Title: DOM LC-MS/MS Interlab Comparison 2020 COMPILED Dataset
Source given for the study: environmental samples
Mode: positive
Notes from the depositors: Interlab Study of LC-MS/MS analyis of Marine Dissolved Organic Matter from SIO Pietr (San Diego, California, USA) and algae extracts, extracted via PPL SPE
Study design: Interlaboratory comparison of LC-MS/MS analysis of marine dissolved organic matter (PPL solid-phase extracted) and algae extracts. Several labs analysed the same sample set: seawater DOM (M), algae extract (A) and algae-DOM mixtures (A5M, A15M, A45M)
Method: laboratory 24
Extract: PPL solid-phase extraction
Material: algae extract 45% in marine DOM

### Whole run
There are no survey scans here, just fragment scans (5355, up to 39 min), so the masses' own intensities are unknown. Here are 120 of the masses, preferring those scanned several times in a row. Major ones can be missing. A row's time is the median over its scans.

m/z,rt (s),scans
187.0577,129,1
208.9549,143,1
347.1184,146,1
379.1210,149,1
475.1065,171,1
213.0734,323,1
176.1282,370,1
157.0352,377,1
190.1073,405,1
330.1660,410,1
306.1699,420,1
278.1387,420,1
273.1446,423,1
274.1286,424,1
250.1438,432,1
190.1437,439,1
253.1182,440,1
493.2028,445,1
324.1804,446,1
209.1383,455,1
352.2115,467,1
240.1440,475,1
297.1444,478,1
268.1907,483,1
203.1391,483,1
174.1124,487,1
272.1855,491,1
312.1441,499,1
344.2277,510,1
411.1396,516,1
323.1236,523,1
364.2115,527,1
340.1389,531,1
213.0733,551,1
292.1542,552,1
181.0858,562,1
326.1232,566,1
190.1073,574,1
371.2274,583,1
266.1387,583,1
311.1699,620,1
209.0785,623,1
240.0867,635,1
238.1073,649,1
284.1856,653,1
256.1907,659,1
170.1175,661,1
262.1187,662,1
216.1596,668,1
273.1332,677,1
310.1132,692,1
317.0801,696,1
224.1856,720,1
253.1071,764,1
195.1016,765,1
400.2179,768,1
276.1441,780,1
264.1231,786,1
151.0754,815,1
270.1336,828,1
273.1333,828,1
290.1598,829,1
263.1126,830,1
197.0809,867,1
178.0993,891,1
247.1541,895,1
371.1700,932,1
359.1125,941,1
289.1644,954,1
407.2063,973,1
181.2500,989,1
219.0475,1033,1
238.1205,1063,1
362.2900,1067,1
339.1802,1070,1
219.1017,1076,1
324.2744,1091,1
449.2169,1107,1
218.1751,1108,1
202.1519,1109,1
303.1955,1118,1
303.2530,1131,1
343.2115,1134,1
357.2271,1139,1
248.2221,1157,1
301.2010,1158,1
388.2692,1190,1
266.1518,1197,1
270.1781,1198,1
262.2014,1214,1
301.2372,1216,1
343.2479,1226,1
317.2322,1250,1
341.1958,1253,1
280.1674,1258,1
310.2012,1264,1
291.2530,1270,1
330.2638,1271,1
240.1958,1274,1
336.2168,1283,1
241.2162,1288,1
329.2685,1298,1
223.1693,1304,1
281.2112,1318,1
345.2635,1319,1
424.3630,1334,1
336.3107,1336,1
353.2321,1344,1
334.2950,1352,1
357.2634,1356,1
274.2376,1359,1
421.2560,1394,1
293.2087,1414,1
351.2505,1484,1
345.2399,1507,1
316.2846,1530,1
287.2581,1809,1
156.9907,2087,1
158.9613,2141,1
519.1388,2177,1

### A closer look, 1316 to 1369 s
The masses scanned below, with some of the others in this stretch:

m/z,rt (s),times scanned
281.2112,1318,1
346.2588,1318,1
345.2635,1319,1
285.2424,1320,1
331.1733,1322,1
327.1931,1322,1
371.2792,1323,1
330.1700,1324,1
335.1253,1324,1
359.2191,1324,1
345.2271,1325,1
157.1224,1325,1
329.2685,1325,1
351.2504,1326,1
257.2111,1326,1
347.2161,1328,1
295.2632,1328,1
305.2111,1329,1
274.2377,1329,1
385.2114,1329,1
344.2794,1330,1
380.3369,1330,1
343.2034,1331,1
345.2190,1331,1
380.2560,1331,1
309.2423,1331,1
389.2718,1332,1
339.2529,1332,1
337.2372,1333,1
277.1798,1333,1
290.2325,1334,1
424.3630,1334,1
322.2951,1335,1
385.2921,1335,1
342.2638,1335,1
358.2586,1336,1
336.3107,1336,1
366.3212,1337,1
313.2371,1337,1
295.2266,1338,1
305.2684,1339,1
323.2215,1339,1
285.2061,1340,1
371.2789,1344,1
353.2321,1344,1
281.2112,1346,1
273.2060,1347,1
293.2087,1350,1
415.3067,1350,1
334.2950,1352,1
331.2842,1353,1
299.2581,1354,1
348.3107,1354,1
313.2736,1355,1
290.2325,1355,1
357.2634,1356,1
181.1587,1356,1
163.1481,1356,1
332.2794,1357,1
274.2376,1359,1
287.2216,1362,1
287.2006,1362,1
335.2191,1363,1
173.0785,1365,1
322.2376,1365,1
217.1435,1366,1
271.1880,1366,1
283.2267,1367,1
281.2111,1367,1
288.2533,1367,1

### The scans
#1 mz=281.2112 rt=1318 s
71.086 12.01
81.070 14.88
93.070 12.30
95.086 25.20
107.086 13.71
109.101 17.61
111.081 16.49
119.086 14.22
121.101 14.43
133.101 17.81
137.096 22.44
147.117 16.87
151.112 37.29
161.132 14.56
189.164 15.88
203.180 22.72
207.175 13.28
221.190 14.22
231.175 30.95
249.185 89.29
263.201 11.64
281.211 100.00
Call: Ion formula C17H29O3+; adduct and structure open. Estimated probability 1.00.
Peak formulas, by exact mass: 281.211 C17H29O3+ (precursor) | 263.201 C17H27O2+ | 249.185 C16H25O2+ | 231.175 C16H23O+ | 221.190 C15H25O+ | 207.175 C14H23O+ | 203.180 C15H23+ | 189.164 C14H21+ | 161.132 C12H17+ | 151.112 C10H15O+ | 147.117 C11H15+ | 137.096 C9H13O+ | 133.101 C10H13+ | 121.101 C9H13+ | 119.086 C9H11+ | 111.081 C7H11O+ | 109.101 C8H13+ | 107.086 C8H11+ | 95.086 C7H11+ | 93.070 C7H9+ | 81.070 C6H9+ | 71.086 C5H11+

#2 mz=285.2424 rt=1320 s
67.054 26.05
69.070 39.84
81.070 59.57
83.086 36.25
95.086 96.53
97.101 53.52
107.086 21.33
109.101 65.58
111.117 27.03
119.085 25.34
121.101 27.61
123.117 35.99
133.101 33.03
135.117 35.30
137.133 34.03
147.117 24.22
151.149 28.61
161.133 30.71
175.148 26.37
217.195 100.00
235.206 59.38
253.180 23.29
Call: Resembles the [M+H]+ spectrum of Methyl 12-hydroxyoctadecanoate (CCCCCCC(O)CCCCCCCCCCC(=O)OC, m/z 315.2894); the precursor differs by -C2H6. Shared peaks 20, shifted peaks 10. Formula C17H32O3, [M+H]+. The scaffold is a hypothesis.
Peak formulas, by exact mass: 235.206 C16H27O+ | 217.195 C16H25+ | 151.149 C11H19+ | 147.117 C11H15+ | 137.133 C10H17+ | 135.117 C10H15+ | 133.101 C10H13+ | 123.117 C9H15+ | 121.101 C9H13+ | 119.085 C9H11+ | 111.117 C8H15+ | 109.101 C8H13+ | 107.086 C8H11+ | 97.101 C7H13+ | 95.086 C7H11+ | 83.086 C6H11+ | 81.070 C6H9+ | 69.070 C5H9+ | 67.054 C5H7+

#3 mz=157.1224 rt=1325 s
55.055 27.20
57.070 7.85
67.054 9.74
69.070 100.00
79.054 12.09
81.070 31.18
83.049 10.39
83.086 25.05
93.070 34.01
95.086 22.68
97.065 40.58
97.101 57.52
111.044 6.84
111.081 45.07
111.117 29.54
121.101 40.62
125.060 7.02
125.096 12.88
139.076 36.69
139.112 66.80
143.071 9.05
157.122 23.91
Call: Ion C9H17O2+, likely [M+H]+ of C9H16O2; structure open. Estimated probability 0.94. Class: Lactones.
Ranked candidates for C9H16O2 [M+H]+: Hept-trans-2-en-1-yl acetate, CCCCC=CCOC(C)=O, p=3% | hex-2-en-1-yl propanoate, CCCC=CCOC(=O)CC, p=3% | Delta-nonalactone, CCCCC1CCCC(=O)O1, p=3% | Allyl hexanoate, C=CCOC(=O)CCCCC, p=3% | none of these, p=88%
Peak formulas, by exact mass: 157.122 C9H17O2+ (precursor) | 139.112 C9H15O+ | 125.096 C8H13O+ | 121.101 C9H13+ | 111.117 C8H15+ | 111.081 C7H11O+ | 97.101 C7H13+ | 97.065 C6H9O+ | 95.086 C7H11+ | 93.070 C7H9+ | 83.086 C6H11+ | 83.049 C5H7O+ | 81.070 C6H9+ | 79.054 C6H7+ | 69.070 C5H9+ | 67.054 C5H7+ | 57.070 C4H9+ | 55.055 C4H7+

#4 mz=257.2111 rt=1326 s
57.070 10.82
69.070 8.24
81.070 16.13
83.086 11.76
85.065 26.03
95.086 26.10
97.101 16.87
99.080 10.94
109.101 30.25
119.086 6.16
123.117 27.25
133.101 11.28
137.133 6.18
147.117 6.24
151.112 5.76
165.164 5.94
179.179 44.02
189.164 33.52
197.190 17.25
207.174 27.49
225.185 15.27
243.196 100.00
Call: Ion formula C15H29O3+; adduct and structure open. Estimated probability 1.00.
Peak formulas, by exact mass: 243.196 C14H27O3+ | 225.185 C14H25O2+ | 207.174 C14H23O+ | 197.190 C13H25O+ | 189.164 C14H21+ | 179.179 C13H23+ | 165.164 C12H21+ | 137.133 C10H17+ | 133.101 C10H13+ | 123.117 C9H15+ | 119.086 C9H11+ | 109.101 C8H13+ | 99.080 C6H11O+ | 97.101 C7H13+ | 95.086 C7H11+ | 85.065 C5H9O+ | 83.086 C6H11+ | 81.070 C6H9+ | 69.070 C5H9+ | 57.070 C4H9+

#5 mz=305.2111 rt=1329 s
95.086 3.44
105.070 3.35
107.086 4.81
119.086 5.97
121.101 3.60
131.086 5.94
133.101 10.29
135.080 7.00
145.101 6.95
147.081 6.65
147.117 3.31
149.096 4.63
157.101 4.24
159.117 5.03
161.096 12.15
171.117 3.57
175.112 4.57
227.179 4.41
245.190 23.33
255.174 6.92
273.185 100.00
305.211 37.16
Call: Ion formula C19H29O3+; adduct and structure open. Estimated probability 1.00.
Peak formulas, by exact mass: 305.211 C19H29O3+ (precursor) | 273.185 C18H25O2+ | 255.174 C18H23O+ | 245.190 C17H25O+ | 227.179 C17H23+ | 175.112 C12H15O+ | 161.096 C11H13O+ | 159.117 C12H15+ | 157.101 C12H13+ | 149.096 C10H13O+ | 147.081 C10H11O+ | 145.101 C11H13+ | 135.080 C9H11O+ | 133.101 C10H13+ | 131.086 C10H11+ | 119.086 C9H11+ | 107.086 C8H11+

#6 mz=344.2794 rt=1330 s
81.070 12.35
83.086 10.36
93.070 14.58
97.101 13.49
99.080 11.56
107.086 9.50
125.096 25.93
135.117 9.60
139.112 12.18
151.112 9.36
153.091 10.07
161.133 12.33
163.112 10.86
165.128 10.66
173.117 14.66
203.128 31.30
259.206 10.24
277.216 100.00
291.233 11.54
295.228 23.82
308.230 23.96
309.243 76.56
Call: Ion formula probably C19H38NO4+. Estimated probability 0.79.
Peak formulas, by exact mass: 309.243 C19H33O3+ | 295.228 C18H31O3+ | 291.233 C19H31O2+ | 277.216 C18H29O2+ | 259.206 C18H27O+ | 203.128 C10H19O4+ | 173.117 C9H17O3+ | 165.128 C11H17O+ | 163.112 C11H15O+ | 161.133 C12H17+ | 153.091 C9H13O2+ | 151.112 C10H15O+ | 139.112 C9H15O+ | 135.117 C10H15+ | 125.096 C8H13O+ | 107.086 C8H11+ | 99.080 C6H11O+ | 97.101 C7H13+ | 93.070 C7H9+ | 83.086 C6H11+ | 81.070 C6H9+

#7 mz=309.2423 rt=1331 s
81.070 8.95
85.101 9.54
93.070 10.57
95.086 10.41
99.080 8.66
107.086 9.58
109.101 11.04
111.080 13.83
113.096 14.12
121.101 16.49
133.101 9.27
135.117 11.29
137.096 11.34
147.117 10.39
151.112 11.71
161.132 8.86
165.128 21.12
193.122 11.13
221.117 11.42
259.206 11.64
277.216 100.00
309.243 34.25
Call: Ion formula C19H33O3+; adduct and structure open. Estimated probability 1.00. Class: Fatty Acyls.
Peak formulas, by exact mass: 309.243 C19H33O3+ (precursor) | 277.216 C18H29O2+ | 259.206 C18H27O+ | 193.122 C12H17O2+ | 165.128 C11H17O+ | 161.132 C12H17+ | 151.112 C10H15O+ | 147.117 C11H15+ | 137.096 C9H13O+ | 135.117 C10H15+ | 133.101 C10H13+ | 121.101 C9H13+ | 113.096 C7H13O+ | 111.080 C7H11O+ | 109.101 C8H13+ | 107.086 C8H11+ | 99.080 C6H11O+ | 95.086 C7H11+ | 93.070 C7H9+ | 85.101 C6H13+ | 81.070 C6H9+

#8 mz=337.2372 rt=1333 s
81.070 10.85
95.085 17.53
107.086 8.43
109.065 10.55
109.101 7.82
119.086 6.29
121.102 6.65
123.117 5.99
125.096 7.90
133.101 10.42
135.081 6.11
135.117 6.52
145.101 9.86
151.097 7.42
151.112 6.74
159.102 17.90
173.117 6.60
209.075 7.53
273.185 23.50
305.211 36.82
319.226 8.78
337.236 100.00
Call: Ion formula C20H33O4+; adduct and structure open. Estimated probability 1.00.
Peak formulas, by exact mass: 337.236 C20H33O4+ (precursor) | 319.226 C20H31O3+ | 305.211 C19H29O3+ | 273.185 C18H25O2+ | 173.117 C9H17O3+ | 159.102 C8H15O3+ | 151.112 C10H15O+ | 151.097 C6H15O4+ | 145.101 C11H13+ | 135.117 C10H15+ | 135.081 C9H11O+ | 133.101 C10H13+ | 125.096 C8H13O+ | 123.117 C9H15+ | 121.102 C9H13+ | 119.086 C9H11+ | 109.101 C8H13+ | 109.065 C7H9O+ | 107.086 C8H11+ | 95.085 C7H11+ | 81.070 C6H9+

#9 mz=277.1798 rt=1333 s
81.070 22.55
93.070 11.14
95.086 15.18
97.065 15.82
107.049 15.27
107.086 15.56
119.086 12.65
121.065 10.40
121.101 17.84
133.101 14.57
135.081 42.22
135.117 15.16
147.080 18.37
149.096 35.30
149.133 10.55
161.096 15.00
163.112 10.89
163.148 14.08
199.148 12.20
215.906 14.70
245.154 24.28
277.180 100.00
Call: Ion formula C17H25O3+; adduct and structure open. Possibly formed in the source. Estimated probability 1.00.
Peak formulas, by exact mass: 277.180 C17H25O3+ (precursor) | 245.154 C16H21O2+ | 199.148 C15H19+ | 163.148 C12H19+ | 163.112 C11H15O+ | 161.096 C11H13O+ | 149.133 C11H17+ | 149.096 C10H13O+ | 147.080 C10H11O+ | 135.117 C10H15+ | 135.081 C9H11O+ | 133.101 C10H13+ | 121.101 C9H13+ | 121.065 C8H9O+ | 119.086 C9H11+ | 107.086 C8H11+ | 107.049 C7H7O+ | 97.065 C6H9O+ | 95.086 C7H11+ | 93.070 C7H9+ | 81.070 C6H9+

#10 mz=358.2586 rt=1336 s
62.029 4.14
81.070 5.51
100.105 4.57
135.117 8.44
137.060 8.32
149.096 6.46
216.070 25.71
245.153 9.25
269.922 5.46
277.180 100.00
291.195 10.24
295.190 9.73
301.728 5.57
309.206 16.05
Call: Ion C19H36NO5+, likely [M+NH4]+ of C19H32O5; structure open. Estimated probability 0.94.
Ranked candidates for C19H32O5 [M+NH4]+: COC(=O)CCCCCCCCCCC1(OC)OC(=O)C(C)=C1C, p=17% | none of these, p=83%
Peak formulas, by exact mass: 309.206 C18H29O4+ | 295.190 C17H27O4+ | 291.195 C18H27O3+ | 277.180 C17H25O3+ | 245.153 C16H21O2+ | 149.096 C10H13O+ | 137.060 C8H9O2+ | 135.117 C10H15+ | 81.070 C6H9+

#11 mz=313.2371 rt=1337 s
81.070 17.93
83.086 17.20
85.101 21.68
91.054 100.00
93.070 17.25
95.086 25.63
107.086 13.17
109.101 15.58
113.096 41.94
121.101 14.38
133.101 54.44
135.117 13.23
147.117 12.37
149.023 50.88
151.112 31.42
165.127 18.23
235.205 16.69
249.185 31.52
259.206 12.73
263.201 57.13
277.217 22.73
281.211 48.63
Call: Ion formula C18H33O4+; adduct and structure open. Estimated probability 1.00.
Peak formulas, by exact mass: 281.211 C17H29O3+ | 277.217 C18H29O2+ | 263.201 C17H27O2+ | 259.206 C18H27O+ | 249.185 C16H25O2+ | 235.205 C16H27O+ | 165.127 C11H17O+ | 151.112 C10H15O+ | 147.117 C11H15+ | 135.117 C10H15+ | 133.101 C10H13+ | 121.101 C9H13+ | 113.096 C7H13O+ | 109.101 C8H13+ | 107.086 C8H11+ | 95.086 C7H11+ | 93.070 C7H9+ | 91.054 C7H7+ | 85.101 C6H13+ | 83.086 C6H11+ | 81.070 C6H9+

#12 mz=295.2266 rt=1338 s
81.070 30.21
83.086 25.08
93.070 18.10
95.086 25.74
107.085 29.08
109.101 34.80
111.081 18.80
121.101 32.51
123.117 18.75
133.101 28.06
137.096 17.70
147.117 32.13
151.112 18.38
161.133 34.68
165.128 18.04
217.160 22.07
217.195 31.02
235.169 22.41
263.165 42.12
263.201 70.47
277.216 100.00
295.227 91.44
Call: Ion formula C18H31O3+; adduct and structure open. Estimated probability 1.00.
Peak formulas, by exact mass: 295.227 C18H31O3+ (precursor) | 277.216 C18H29O2+ | 263.201 C17H27O2+ | 235.169 C15H23O2+ | 217.195 C16H25+ | 217.160 C15H21O+ | 165.128 C11H17O+ | 161.133 C12H17+ | 151.112 C10H15O+ | 147.117 C11H15+ | 137.096 C9H13O+ | 133.101 C10H13+ | 123.117 C9H15+ | 121.101 C9H13+ | 111.081 C7H11O+ | 109.101 C8H13+ | 107.085 C8H11+ | 95.086 C7H11+ | 93.070 C7H9+ | 83.086 C6H11+ | 81.070 C6H9+

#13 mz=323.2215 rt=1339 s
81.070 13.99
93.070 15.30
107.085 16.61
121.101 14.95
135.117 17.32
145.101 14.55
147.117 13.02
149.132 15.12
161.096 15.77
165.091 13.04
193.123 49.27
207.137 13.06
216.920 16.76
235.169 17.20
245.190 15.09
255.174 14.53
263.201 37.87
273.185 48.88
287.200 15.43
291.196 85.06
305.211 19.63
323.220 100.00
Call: Ion formula C19H31O4+; adduct and structure open. Estimated probability 0.99.
Peak formulas, by exact mass: 323.220 C19H31O4+ (precursor) | 305.211 C19H29O3+ | 291.196 C18H27O3+ | 287.200 C19H27O2+ | 273.185 C18H25O2+ | 263.201 C17H27O2+ | 255.174 C18H23O+ | 245.190 C17H25O+ | 235.169 C15H23O2+ | 207.137 C13H19O2+ | 193.123 C12H17O2+ | 165.091 C10H13O2+ | 161.096 C11H13O+ | 149.132 C11H17+ | 147.117 C11H15+ | 145.101 C11H13+ | 135.117 C10H15+ | 121.101 C9H13+ | 107.085 C8H11+ | 93.070 C7H9+ | 81.070 C6H9+

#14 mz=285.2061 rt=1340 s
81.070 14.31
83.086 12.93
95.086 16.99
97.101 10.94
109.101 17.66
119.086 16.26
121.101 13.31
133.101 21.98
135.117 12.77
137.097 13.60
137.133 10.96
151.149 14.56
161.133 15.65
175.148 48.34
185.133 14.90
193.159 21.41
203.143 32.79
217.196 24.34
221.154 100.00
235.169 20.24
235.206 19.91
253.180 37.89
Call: Ion C16H29O4+, likely [M+H]+ of C16H28O4; structure open. Estimated probability 0.92.
Peak formulas, by exact mass: 253.180 C15H25O3+ | 235.169 C15H23O2+ | 221.154 C14H21O2+ | 203.143 C14H19O+ | 193.159 C13H21O+ | 185.133 C14H17+ | 175.148 C13H19+ | 151.149 C11H19+ | 137.133 C10H17+ | 137.097 C9H13O+ | 135.117 C10H15+ | 133.101 C10H13+ | 121.101 C9H13+ | 119.086 C9H11+ | 109.101 C8H13+ | 97.101 C7H13+ | 95.086 C7H11+ | 83.086 C6H11+ | 81.070 C6H9+

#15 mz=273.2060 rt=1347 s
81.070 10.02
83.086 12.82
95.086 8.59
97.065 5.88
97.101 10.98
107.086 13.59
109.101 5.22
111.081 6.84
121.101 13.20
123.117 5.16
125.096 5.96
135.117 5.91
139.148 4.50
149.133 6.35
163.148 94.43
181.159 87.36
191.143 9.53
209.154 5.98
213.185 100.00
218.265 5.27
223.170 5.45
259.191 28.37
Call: Ion C15H29O4+, likely [M+H]+ of C15H28O4; structure open. Estimated probability 0.99. Class: Fatty Acyls.
Peak formulas, by exact mass: 259.191 C14H27O4+ | 223.170 C14H23O2+ | 213.185 C13H25O2+ | 209.154 C13H21O2+ | 191.143 C13H19O+ | 181.159 C12H21O+ | 163.148 C12H19+ | 149.133 C11H17+ | 139.148 C10H19+ | 135.117 C10H15+ | 125.096 C8H13O+ | 123.117 C9H15+ | 121.101 C9H13+ | 111.081 C7H11O+ | 109.101 C8H13+ | 107.086 C8H11+ | 97.101 C7H13+ | 97.065 C6H9O+ | 95.086 C7H11+ | 83.086 C6H11+ | 81.070 C6H9+

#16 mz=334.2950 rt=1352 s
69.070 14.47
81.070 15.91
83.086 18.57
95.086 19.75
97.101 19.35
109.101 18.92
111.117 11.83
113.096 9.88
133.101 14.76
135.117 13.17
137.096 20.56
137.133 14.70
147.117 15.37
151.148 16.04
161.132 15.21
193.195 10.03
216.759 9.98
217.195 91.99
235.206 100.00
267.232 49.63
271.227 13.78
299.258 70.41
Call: Tentatively methyl 10-hydroxy-9-methoxyhexadecanoate, CCCCCCC(O)C(CCCCCCCC(=O)OC)OC or a related isomer (C18H36O4, [M+NH4]+). Estimated probability 0.51. Class: Fatty Acyls.
Ranked candidates for C18H36O4 [M+NH4]+: methyl 10-hydroxy-9-methoxyhexadecanoate, CCCCCCC(O)C(CCCCCCCC(=O)OC)OC, p=27% | none of these, p=73%
Peak formulas, by exact mass: 299.258 C18H35O3+ | 271.227 C16H31O3+ | 267.232 C17H31O2+ | 235.206 C16H27O+ | 217.195 C16H25+ | 161.132 C12H17+ | 151.148 C11H19+ | 147.117 C11H15+ | 137.133 C10H17+ | 137.096 C9H13O+ | 135.117 C10H15+ | 133.101 C10H13+ | 113.096 C7H13O+ | 111.117 C8H15+ | 109.101 C8H13+ | 97.101 C7H13+ | 95.086 C7H11+ | 83.086 C6H11+ | 81.070 C6H9+ | 69.070 C5H9+

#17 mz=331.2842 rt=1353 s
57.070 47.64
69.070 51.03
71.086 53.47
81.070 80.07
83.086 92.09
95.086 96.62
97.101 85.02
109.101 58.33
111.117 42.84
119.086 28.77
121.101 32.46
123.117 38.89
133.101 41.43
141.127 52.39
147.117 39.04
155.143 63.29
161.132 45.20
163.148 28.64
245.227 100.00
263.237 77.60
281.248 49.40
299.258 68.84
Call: Level 3: related to the [M+CH3OH+H]+ ion of Nephromopsic acid, CCCCCCCCCCCCCC1OC(=O)C(C)C1C(=O)O, with -CO (-27.9949 Da). (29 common, 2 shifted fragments) That gives C18H34O3 ([M+CH3OH+H]+). The formula is firmer than the structure.
Peak formulas, by exact mass: 281.248 C18H33O2+ | 263.237 C18H31O+ | 245.227 C18H29+ | 161.132 C12H17+ | 147.117 C11H15+ | 133.101 C10H13+ | 123.117 C9H15+ | 121.101 C9H13+ | 119.086 C9H11+ | 111.117 C8H15+ | 109.101 C8H13+ | 97.101 C7H13+ | 95.086 C7H11+ | 83.086 C6H11+ | 81.070 C6H9+ | 71.086 C5H11+ | 69.070 C5H9+ | 57.070 C4H9+

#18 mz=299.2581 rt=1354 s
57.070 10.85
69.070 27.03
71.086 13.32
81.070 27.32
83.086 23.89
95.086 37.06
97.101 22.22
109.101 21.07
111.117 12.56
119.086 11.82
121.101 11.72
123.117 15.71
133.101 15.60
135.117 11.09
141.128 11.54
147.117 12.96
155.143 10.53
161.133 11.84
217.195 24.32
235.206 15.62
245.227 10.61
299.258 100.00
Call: Appears at about the same time as scan 16, and together they fit one molecule, C18H36O4, as [M+NH4]+ there and [M+H-H2O]+ here. That would make the ion C18H35O3+.
Peak formulas, by exact mass: 299.258 C18H35O3+ (precursor) | 245.227 C18H29+ | 235.206 C16H27O+ | 217.195 C16H25+ | 161.133 C12H17+ | 155.143 C10H19O+ | 147.117 C11H15+ | 141.128 C9H17O+ | 135.117 C10H15+ | 133.101 C10H13+ | 123.117 C9H15+ | 121.101 C9H13+ | 119.086 C9H11+ | 111.117 C8H15+ | 109.101 C8H13+ | 97.101 C7H13+ | 95.086 C7H11+ | 83.086 C6H11+ | 81.070 C6H9+ | 71.086 C5H11+ | 69.070 C5H9+ | 57.070 C4H9+

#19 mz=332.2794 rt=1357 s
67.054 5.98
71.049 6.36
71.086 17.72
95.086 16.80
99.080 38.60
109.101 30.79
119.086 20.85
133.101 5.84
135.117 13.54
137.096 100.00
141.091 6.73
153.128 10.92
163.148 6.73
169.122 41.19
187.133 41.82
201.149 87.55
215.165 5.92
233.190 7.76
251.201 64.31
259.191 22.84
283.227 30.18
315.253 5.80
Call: Ion C18H38NO4+, likely [M+NH4]+ of C18H34O4; structure open. Estimated probability 0.94.
Peak formulas, by exact mass: 315.253 C18H35O4+ | 283.227 C17H31O3+ | 259.191 C14H27O4+ | 251.201 C16H27O2+ | 233.190 C16H25O+ | 215.165 C12H23O3+ | 201.149 C11H21O3+ | 187.133 C10H19O3+ | 169.122 C10H17O2+ | 163.148 C12H19+ | 153.128 C10H17O+ | 141.091 C8H13O2+ | 137.096 C9H13O+ | 135.117 C10H15+ | 133.101 C10H13+ | 119.086 C9H11+ | 109.101 C8H13+ | 99.080 C6H11O+ | 95.086 C7H11+ | 71.086 C5H11+ | 71.049 C4H7O+ | 67.054 C5H7+

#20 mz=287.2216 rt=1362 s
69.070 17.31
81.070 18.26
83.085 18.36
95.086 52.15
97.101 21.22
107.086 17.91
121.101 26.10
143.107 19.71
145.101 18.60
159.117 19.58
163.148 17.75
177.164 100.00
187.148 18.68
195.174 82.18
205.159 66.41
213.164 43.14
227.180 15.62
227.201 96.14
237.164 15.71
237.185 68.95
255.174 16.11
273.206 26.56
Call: Ion C16H31O4+, likely [M+H]+ of C16H30O4; structure open. Estimated probability 0.99. Class: Fatty Acyls.
Peak formulas, by exact mass: 273.206 C15H29O4+ | 237.185 C15H25O2+ | 227.201 C14H27O2+ | 205.159 C14H21O+ | 195.174 C13H23O+ | 187.148 C14H19+ | 177.164 C13H21+ | 145.101 C11H13+ | 143.107 C8H15O2+ | 121.101 C9H13+ | 107.086 C8H11+ | 97.101 C7H13+ | 95.086 C7H11+ | 83.085 C6H11+ | 81.070 C6H9+ | 69.070 C5H9+

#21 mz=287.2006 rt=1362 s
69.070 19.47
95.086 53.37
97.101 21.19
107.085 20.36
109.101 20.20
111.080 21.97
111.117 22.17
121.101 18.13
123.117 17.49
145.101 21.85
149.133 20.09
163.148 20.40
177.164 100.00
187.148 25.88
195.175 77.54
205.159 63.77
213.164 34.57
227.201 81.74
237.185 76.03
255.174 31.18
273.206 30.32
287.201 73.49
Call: Ion formula C19H27O2+; adduct and structure open. Estimated probability 1.00.
Peak formulas, by exact mass: 287.201 C19H27O2+ (precursor) | 255.174 C18H23O+ | 237.185 C15H25O2+ | 213.164 C16H21+ | 205.159 C14H21O+ | 195.175 C13H23O+ | 187.148 C14H19+ | 177.164 C13H21+ | 163.148 C12H19+ | 149.133 C11H17+ | 145.101 C11H13+ | 123.117 C9H15+ | 121.101 C9H13+ | 111.117 C8H15+ | 111.080 C7H11O+ | 109.101 C8H13+ | 107.085 C8H11+ | 97.101 C7H13+ | 95.086 C7H11+ | 69.070 C5H9+

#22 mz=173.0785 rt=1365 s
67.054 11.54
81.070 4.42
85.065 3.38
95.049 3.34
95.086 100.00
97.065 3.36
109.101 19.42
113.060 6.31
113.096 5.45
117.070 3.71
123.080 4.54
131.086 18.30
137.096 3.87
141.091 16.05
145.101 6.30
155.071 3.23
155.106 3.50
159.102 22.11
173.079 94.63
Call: Ion formula probably C6H14NaO4+. The call may need more than this one scan. Some main peaks are unassigned, so the spectrum may be mixed.

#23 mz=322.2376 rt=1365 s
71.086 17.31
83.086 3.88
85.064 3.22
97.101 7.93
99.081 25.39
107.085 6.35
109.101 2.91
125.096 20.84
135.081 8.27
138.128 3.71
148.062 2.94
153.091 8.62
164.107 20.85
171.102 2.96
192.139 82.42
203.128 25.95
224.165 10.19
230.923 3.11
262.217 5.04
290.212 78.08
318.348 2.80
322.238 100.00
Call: Ion C19H32NO3+, likely [M+H]+ of C19H31NO3; structure open. Estimated probability 0.99. Class: Organooxygen compounds.
Peak formulas, by exact mass: 322.238 C19H32NO3+ (precursor) | 290.212 C18H28NO2+ | 262.217 C17H28NO+ | 224.165 C13H22NO2+ | 192.139 C12H18NO+ | 164.107 C10H14NO+ | 153.091 C9H13O2+ | 138.128 C9H16N+ | 135.081 C9H11O+ | 125.096 C8H13O+ | 107.085 C8H11+ | 99.081 C6H11O+ | 97.101 C7H13+ | 83.086 C6H11+ | 71.086 C5H11+

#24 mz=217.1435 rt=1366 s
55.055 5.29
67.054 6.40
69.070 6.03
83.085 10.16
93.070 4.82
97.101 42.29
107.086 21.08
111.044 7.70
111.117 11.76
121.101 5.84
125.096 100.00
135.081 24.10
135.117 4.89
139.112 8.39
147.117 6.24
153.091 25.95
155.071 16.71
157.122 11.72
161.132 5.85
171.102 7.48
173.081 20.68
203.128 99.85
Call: Tentatively Dimethyl azelate, COC(=O)CCCCCCCC(=O)OC or a related isomer (C11H20O4, [M+H]+). Estimated probability 0.52. Class: Fatty Acyls.
Ranked candidates for C11H20O4 [M+H]+: Dimethyl azelate, COC(=O)CCCCCCCC(=O)OC, p=40% | 10-Methoxy-10-oxodecanoic acid, COC(=O)CCCCCCCCC(=O)O, p=4% | none of these, p=56%
Peak formulas, by exact mass: 203.128 C10H19O4+ | 173.081 C8H13O4+ | 171.102 C9H15O3+ | 157.122 C9H17O2+ | 155.071 C8H11O3+ | 153.091 C9H13O2+ | 139.112 C9H15O+ | 135.117 C10H15+ | 135.081 C9H11O+ | 125.096 C8H13O+ | 121.101 C9H13+ | 111.117 C8H15+ | 111.044 C6H7O2+ | 107.086 C8H11+ | 97.101 C7H13+ | 93.070 C7H9+ | 83.085 C6H11+ | 69.070 C5H9+ | 67.054 C5H7+ | 55.055 C4H7+

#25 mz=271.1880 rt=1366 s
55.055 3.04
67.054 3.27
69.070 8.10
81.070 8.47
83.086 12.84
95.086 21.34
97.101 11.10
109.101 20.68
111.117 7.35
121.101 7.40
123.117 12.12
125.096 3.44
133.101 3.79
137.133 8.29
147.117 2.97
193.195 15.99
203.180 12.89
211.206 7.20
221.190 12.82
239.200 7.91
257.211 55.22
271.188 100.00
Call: Fragments with one fitting formula: 69.070 C5H9+, 67.054 C5H7+, 55.055 C4H7+. Formula: undetermined. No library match.

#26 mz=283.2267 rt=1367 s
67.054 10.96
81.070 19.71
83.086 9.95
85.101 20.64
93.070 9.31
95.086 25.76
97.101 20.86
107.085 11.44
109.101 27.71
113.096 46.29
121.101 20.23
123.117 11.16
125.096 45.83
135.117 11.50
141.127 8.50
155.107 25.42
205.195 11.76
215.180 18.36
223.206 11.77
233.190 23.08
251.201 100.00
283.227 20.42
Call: Tentatively the lipid FA 16:2;O methyl ester (C17H30O3, [M+H]+). Estimated probability 0.60.
Peak formulas, by exact mass: 283.227 C17H31O3+ (precursor) | 251.201 C16H27O2+ | 233.190 C16H25O+ | 223.206 C15H27O+ | 215.180 C16H23+ | 205.195 C15H25+ | 155.107 C9H15O2+ | 141.127 C9H17O+ | 135.117 C10H15+ | 125.096 C8H13O+ | 123.117 C9H15+ | 121.101 C9H13+ | 113.096 C7H13O+ | 109.101 C8H13+ | 107.085 C8H11+ | 97.101 C7H13+ | 95.086 C7H11+ | 93.070 C7H9+ | 85.101 C6H13+ | 83.086 C6H11+ | 81.070 C6H9+ | 67.054 C5H7+

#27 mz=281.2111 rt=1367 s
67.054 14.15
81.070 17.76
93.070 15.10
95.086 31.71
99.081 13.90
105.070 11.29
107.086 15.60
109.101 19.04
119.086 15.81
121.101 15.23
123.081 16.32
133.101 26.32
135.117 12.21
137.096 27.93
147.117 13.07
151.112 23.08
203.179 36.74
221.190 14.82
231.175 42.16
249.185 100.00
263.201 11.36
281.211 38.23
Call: Level 3: related to the [M+H]+ ion of Methyl jasmonate, CCC=CCC1C(=O)CCC1CC(=O)OC, with +C4H8 (+56.0626 Da). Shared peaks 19, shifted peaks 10. That gives C17H28O3 ([M+H]+). Treat the relationship as a lead only.
Peak formulas, by exact mass: 281.211 C17H29O3+ (precursor) | 263.201 C17H27O2+ | 249.185 C16H25O2+ | 231.175 C16H23O+ | 221.190 C15H25O+ | 203.179 C15H23+ | 151.112 C10H15O+ | 147.117 C11H15+ | 135.117 C10H15+ | 133.101 C10H13+ | 123.081 C8H11O+ | 121.101 C9H13+ | 119.086 C9H11+ | 109.101 C8H13+ | 107.086 C8H11+ | 105.070 C8H9+ | 95.086 C7H11+ | 93.070 C7H9+ | 81.070 C6H9+ | 67.054 C5H7+

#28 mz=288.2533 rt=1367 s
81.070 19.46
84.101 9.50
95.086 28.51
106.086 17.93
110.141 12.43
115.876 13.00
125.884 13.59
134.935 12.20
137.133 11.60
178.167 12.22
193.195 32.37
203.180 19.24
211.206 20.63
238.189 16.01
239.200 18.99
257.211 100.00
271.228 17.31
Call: Ion C16H34NO3+, likely [M+NH4]+ of C16H30O3; structure open. Estimated probability 0.91. Class: Fatty Acyls.
Peak formulas, by exact mass: 271.228 C16H31O3+ | 257.211 C15H29O3+ | 239.200 C15H27O2+ | 211.206 C14H27O+ | 203.180 C15H23+ | 193.195 C14H25+ | 137.133 C10H17+ | 95.086 C7H11+ | 81.070 C6H9+

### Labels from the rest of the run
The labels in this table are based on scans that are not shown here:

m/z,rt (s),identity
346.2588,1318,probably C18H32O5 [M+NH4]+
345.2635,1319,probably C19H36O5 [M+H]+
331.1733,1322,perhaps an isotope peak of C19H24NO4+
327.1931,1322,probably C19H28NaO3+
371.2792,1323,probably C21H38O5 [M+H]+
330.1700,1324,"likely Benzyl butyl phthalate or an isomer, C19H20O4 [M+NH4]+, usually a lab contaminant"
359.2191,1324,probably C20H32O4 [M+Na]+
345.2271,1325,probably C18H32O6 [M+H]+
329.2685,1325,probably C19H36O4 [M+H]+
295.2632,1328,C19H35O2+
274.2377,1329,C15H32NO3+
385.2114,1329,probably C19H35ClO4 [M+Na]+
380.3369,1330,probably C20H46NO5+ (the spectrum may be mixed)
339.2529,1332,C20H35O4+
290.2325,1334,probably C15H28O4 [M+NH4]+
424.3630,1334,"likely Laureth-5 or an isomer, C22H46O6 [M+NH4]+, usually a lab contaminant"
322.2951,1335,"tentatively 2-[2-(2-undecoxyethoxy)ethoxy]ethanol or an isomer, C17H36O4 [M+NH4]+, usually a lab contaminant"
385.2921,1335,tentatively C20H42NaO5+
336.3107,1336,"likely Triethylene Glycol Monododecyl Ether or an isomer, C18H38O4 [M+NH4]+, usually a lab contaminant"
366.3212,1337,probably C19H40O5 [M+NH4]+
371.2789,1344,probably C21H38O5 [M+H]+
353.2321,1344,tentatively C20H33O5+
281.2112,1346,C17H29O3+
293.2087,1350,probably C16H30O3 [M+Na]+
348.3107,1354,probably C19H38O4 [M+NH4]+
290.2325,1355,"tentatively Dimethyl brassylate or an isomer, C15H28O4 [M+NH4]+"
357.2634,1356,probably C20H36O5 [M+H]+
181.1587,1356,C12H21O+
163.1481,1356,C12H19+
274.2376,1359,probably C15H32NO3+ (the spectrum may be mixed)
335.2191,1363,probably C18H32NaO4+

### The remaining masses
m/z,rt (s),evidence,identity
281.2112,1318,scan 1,C17H29O3+
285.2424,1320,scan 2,probably C17H32O3 [M+H]+
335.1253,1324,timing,"probably [M+Na]+ of the molecule that gives 330.1700 (likely Benzyl butyl phthalate or an isomer), usually a lab contaminant"
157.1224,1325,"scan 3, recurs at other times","probably C9H16O2 [M+H]+ (perhaps background, or a peak's tail)"
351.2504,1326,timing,probably [M+Na]+ of the molecule that gives 329.2685 (C19H36O4)
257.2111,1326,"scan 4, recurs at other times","C15H29O3+ (perhaps background, or a peak's tail)"
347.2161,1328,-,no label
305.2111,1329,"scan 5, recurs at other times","C19H29O3+ (perhaps background, or a peak's tail)"
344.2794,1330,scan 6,tentatively C19H38NO4+
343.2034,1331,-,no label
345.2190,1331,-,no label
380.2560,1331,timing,probably [M+NH4]+ of the molecule that gives 385.2114 (C19H35ClO4)
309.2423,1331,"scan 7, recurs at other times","C19H33O3+ (perhaps background, or a peak's tail)"
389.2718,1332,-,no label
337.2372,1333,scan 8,C20H33O4+
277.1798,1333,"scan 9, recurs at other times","C17H25O3+ (perhaps background, or a peak's tail)"
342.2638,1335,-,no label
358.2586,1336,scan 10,probably C19H32O5 [M+NH4]+
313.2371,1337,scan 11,C18H33O4+
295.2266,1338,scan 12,C18H31O3+
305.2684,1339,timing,"probably [M+H]+ of the molecule that gives 322.2951 (tentatively 2-[2-(2-undecoxyethoxy)ethoxy]ethanol or an isomer), usually a lab contaminant"
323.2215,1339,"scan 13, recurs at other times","C19H31O4+ (perhaps background, or a peak's tail)"
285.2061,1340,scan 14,probably C16H28O4 [M+H]+
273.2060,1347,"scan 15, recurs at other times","probably C15H28O4 [M+H]+ (perhaps background, or a peak's tail)"
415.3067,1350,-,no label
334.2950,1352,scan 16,"tentatively methyl 10-hydroxy-9-methoxyhexadecanoate or an isomer, C18H36O4 [M+NH4]+"
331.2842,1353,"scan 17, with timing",probably [M+H]+ of the molecule that gives 348.3107 (C19H38O4)
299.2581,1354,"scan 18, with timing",probably [M+H-H2O]+ of the molecule that gives 334.2950 (tentatively methyl 10-hydroxy-9-methoxyhexadecanoate or an isomer)
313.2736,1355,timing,probably [M+H-H2O]+ of the molecule that gives 348.3107 (C19H38O4)
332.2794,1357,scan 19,probably C18H34O4 [M+NH4]+
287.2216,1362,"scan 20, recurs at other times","probably C16H30O4 [M+H]+ (perhaps background, or a peak's tail)"
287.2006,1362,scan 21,C19H27O2+
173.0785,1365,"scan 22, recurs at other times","tentatively C6H14NaO4+ (the spectrum may be mixed) (perhaps background, or a peak's tail)"
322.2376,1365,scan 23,probably C19H31NO3 [M+H]+
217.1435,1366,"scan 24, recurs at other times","tentatively Dimethyl azelate or an isomer, C11H20O4 [M+H]+ (perhaps background, or a peak's tail)"
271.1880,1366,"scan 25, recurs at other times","no label (perhaps background, or a peak's tail)"
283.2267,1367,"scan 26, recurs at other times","tentatively FA 16:2;O methyl ester, C17H30O3 [M+H]+ (perhaps background, or a peak's tail)"
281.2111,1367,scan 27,probably C17H28O3 [M+H]+
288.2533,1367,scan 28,probably C16H30O3 [M+NH4]+

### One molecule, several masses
- At 1324 s, 2 masses probably come from one molecule, likely Benzyl butyl phthalate or an isomer (C19H20O4), usually a lab contaminant: 330.1700 [M+NH4]+ and 335.1253 [M+Na]+.
- At 1325 s, 2 masses probably come from one molecule, C19H36O4: 329.2685 [M+H]+ and 351.2504 [M+Na]+.
- At 1329 s, 2 masses probably come from one molecule, C19H35ClO4: 385.2114 [M+Na]+ and 380.2560 [M+NH4]+.
- At 1335 s, 2 masses probably come from one molecule, tentatively 2-[2-(2-undecoxyethoxy)ethoxy]ethanol or an isomer (C17H36O4), usually a lab contaminant: 322.2951 [M+NH4]+ and 305.2684 [M+H]+.
- At 1352 s, 2 masses probably come from one molecule, tentatively methyl 10-hydroxy-9-methoxyhexadecanoate or an isomer (C18H36O4): 334.2950 [M+NH4]+ and 299.2581 [M+H-H2O]+.
- At 1354 s, 3 masses probably come from one molecule, C19H38O4: 348.3107 [M+NH4]+, 331.2842 [M+H]+ and 313.2736 [M+H-H2O]+.